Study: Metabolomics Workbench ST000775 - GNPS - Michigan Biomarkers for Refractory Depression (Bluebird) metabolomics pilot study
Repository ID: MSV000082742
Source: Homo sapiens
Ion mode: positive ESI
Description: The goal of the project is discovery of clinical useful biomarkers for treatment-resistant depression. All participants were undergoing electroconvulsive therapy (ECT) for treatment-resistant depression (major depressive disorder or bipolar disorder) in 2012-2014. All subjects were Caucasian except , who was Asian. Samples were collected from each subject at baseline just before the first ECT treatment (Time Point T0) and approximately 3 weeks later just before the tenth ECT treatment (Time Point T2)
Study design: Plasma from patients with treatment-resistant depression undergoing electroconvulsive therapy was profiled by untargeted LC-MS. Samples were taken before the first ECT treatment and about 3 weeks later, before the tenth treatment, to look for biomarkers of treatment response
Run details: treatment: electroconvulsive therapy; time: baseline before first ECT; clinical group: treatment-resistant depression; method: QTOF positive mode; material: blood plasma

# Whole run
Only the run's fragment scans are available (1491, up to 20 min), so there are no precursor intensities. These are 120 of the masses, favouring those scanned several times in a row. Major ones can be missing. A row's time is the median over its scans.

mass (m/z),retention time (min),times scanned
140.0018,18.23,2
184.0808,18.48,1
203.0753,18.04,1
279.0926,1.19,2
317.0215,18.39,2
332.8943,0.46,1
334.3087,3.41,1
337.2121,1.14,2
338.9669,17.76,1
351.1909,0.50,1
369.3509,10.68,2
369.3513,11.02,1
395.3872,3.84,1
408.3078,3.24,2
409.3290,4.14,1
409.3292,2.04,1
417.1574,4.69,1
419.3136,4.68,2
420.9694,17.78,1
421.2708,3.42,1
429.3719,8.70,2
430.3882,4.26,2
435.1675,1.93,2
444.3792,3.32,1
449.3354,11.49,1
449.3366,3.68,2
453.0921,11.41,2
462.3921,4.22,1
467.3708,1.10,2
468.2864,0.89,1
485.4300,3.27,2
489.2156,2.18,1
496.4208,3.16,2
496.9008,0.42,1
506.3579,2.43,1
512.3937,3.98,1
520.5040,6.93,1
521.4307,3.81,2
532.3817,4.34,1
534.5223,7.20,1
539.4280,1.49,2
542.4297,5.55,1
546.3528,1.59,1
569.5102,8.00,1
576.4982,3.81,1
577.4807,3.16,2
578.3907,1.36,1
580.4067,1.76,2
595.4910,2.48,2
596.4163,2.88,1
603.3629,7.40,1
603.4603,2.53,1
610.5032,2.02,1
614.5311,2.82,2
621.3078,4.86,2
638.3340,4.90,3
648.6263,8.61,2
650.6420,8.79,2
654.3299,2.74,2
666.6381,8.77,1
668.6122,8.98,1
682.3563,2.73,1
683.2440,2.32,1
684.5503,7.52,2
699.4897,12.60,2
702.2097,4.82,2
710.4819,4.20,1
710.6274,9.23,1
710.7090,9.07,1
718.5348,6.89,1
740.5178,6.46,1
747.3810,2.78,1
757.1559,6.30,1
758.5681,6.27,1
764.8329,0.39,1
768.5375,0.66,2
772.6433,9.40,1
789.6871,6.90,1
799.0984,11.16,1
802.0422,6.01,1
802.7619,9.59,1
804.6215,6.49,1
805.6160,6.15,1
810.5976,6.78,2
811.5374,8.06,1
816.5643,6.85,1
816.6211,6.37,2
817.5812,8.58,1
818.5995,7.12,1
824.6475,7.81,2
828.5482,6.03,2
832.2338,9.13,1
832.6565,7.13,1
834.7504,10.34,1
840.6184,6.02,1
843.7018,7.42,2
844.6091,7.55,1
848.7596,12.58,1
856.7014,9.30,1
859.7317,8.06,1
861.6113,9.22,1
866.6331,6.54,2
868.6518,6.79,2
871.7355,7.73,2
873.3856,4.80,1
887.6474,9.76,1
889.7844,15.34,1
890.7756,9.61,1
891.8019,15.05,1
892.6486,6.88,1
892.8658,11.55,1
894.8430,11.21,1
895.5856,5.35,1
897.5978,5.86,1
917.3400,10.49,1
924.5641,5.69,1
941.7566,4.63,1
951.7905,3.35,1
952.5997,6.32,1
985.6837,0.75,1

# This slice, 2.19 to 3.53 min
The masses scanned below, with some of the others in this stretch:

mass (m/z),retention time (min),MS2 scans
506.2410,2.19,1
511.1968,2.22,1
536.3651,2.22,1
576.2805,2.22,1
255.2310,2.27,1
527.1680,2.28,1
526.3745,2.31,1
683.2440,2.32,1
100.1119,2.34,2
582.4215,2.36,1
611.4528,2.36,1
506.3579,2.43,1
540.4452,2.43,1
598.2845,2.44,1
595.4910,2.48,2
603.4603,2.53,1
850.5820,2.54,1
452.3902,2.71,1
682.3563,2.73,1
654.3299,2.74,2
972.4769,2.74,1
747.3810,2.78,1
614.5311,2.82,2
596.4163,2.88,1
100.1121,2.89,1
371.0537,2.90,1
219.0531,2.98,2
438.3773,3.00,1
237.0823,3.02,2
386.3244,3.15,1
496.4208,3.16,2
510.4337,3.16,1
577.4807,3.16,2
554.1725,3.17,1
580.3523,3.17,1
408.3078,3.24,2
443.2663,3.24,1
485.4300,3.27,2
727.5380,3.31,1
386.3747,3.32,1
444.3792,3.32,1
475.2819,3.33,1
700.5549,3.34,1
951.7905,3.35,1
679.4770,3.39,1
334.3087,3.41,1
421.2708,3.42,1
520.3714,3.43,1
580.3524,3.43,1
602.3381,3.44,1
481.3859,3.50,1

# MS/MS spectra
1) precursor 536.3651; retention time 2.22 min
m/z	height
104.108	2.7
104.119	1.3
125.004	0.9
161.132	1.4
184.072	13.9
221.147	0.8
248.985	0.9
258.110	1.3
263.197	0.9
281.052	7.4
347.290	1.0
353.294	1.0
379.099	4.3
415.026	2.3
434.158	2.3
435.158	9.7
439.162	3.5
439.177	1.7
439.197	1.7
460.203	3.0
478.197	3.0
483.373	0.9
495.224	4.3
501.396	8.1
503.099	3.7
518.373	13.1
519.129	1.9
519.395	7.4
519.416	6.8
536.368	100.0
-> Best ion formula, uncertain: C27H55NO7P+. This scan alone may not settle the call.

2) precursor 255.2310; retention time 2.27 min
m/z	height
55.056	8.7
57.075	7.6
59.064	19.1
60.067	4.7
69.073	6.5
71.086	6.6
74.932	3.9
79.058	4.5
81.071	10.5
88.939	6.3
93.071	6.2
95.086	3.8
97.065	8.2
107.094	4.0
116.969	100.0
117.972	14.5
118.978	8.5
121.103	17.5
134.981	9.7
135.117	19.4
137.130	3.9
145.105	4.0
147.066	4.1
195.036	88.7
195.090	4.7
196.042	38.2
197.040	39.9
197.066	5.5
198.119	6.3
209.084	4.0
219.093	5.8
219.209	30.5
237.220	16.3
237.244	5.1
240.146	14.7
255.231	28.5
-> Best ion formula, uncertain: C16H31O2+. This spectrum alone may not be enough to confirm it. Much of the strong signal is not assigned to this ion.

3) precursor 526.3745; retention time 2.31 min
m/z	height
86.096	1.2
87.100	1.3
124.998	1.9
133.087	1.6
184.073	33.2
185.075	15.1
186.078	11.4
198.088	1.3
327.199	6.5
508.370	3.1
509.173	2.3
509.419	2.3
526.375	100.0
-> Best ion formula, uncertain: C26H55NO7P+. The selected precursor is its M+2 isotope peak.

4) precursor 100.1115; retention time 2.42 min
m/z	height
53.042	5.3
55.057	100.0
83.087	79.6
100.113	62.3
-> Ion formula C6H14N+; adduct and structure open.

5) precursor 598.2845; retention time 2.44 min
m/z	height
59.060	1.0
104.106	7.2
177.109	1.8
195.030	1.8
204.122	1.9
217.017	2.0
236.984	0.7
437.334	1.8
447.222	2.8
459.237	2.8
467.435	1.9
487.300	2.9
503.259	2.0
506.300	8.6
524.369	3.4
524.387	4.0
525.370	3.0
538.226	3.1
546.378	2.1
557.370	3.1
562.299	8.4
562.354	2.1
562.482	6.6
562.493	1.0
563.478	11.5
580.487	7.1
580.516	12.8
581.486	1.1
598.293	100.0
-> Low-mass fragments fit 104.106 C5H14NO+, 59.060 C2H7N2+.

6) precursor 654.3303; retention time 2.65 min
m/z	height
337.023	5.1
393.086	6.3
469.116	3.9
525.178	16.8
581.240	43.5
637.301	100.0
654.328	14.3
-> Best ion formula, uncertain: C33H54NO8P2+.

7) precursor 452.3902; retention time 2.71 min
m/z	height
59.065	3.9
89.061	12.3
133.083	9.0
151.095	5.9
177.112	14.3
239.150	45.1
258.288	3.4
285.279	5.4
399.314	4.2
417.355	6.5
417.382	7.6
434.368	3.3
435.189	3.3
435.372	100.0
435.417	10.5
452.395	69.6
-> Tentatively CCCCCCCCCCCCCCOCCOCCOCCOCCOCCO or a related isomer (C24H50O6, [M+NH4]+). This scan alone may not settle the call.
Peak assignments: m/z 239.150 C10H23O6+; m/z 435.372 C24H51O6+ (NH3 lost); m/z 452.395 C24H54NO6+ (precursor)

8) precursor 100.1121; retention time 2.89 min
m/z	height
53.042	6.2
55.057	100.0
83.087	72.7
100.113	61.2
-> Ion formula C6H14N+; adduct and structure open.

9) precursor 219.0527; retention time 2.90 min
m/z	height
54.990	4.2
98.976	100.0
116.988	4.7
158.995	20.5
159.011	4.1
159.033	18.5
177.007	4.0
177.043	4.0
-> Reads as metal adduct ion.

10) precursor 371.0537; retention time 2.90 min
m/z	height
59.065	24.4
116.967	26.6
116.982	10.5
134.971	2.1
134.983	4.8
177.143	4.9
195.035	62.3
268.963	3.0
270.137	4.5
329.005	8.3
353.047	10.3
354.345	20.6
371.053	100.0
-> Reads as metal adduct ion. This scan alone may not settle the call.

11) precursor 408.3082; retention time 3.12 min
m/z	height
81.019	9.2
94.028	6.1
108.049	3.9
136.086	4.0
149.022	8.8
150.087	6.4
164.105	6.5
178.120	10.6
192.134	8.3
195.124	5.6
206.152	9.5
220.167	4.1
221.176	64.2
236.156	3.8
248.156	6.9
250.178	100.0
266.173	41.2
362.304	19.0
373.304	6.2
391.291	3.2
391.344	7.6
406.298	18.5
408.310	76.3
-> Ion formula C24H42NO4+; adduct and structure open. This scan alone may not settle the call.

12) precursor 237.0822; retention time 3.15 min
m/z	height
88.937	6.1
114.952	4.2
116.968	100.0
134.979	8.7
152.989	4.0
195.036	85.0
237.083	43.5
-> Reads as inorganic or metal-containing ion.

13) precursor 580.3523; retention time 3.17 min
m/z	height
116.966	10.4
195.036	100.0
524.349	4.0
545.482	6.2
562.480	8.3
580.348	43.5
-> Formula candidates: C28H56NO7P2+, score 0.13.

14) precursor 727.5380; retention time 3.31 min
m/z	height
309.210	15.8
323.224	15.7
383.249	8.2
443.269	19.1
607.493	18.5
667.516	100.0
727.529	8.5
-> Formula candidates: C40H76N2O7P+, score 0.08.

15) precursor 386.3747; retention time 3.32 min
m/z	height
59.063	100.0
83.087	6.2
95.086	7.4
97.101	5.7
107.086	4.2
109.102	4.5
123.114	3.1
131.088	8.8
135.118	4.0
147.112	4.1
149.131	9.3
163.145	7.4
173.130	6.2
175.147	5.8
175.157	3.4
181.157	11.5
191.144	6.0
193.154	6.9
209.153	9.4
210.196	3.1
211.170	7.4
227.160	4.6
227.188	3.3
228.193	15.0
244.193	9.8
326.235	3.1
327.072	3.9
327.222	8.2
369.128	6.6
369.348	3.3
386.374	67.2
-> Low-mass fragments fit 97.101 C7H13+, 95.086 C7H11+.

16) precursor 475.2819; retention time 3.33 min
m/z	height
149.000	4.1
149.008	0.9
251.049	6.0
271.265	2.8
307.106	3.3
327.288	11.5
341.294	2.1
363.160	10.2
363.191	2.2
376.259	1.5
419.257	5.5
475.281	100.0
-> Formula candidates: C24H44O7P+, score 0.24.

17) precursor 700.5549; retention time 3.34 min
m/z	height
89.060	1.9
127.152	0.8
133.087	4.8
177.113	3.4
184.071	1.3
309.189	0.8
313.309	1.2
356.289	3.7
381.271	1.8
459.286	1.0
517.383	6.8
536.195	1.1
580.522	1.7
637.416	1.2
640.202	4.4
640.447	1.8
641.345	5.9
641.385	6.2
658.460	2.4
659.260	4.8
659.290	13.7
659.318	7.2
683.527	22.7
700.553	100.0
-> Low-mass fragments fit 133.087 C6H13O3+, 89.060 C4H9O2+.

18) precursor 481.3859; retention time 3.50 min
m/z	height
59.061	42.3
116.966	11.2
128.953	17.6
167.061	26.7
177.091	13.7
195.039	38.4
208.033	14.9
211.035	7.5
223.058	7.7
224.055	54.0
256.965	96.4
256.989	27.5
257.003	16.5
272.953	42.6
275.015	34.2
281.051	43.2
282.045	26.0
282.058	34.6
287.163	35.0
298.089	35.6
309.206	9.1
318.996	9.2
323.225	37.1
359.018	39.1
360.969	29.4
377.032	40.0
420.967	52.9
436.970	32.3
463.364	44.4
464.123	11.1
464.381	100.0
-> Best ion formula, uncertain: C29H53O5+. This ion alone may not settle the call. Much of the strong signal is not assigned to this ion.

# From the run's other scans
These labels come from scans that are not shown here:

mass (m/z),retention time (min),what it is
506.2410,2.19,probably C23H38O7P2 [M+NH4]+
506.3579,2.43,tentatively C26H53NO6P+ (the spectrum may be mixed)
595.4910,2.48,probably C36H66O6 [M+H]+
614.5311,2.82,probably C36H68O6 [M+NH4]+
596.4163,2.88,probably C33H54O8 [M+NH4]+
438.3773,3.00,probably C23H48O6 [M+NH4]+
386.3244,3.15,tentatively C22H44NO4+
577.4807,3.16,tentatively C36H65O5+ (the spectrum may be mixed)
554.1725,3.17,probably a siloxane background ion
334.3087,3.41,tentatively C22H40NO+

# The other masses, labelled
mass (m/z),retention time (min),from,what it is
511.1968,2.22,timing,probably [M+Na]+ of the molecule that gives 506.2410 (C23H38O7P2)
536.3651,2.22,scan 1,tentatively C27H55NO7P+
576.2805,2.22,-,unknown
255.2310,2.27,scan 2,tentatively C16H31O2+ (the spectrum may be mixed)
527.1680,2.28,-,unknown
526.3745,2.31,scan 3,perhaps an isotope peak of C26H55NO7P+
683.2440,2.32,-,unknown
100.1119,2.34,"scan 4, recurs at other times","probably C6H14N+ (perhaps background, or a peak's tail)"
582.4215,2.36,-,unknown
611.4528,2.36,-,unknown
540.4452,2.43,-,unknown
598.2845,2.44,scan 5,unknown
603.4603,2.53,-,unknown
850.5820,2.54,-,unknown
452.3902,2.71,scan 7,"tentatively CCCCCCCCCCCCCCOCCOCCOCCOCCOCCO or an isomer, C24H50O6 [M+NH4]+, usually a lab contaminant"
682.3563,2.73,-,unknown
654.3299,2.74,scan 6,tentatively C33H54NO8P2+
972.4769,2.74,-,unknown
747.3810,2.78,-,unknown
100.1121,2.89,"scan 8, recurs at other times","probably C6H14N+ (perhaps background, or a peak's tail)"
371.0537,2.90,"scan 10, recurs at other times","probably a metal adduct ion (perhaps background, or a peak's tail)"
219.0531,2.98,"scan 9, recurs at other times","probably a metal adduct ion (perhaps background, or a peak's tail)"
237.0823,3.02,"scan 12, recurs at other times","probably an inorganic or metal-containing ion (perhaps background, or a peak's tail)"
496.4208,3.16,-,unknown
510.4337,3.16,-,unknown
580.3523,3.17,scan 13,unknown
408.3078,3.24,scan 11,probably C24H42NO4+
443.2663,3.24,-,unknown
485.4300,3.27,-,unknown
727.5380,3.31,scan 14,unknown
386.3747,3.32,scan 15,unknown
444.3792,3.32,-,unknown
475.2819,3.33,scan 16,unknown
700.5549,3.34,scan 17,unknown
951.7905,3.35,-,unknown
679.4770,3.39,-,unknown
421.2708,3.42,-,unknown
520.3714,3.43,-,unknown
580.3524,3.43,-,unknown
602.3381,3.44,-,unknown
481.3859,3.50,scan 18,tentatively C29H53O5+ (the spectrum may be mixed)

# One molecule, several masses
- At 2.19 min, 2 masses probably come from one molecule, C23H38O7P2: 506.2410 [M+NH4]+ and 511.1968 [M+Na]+.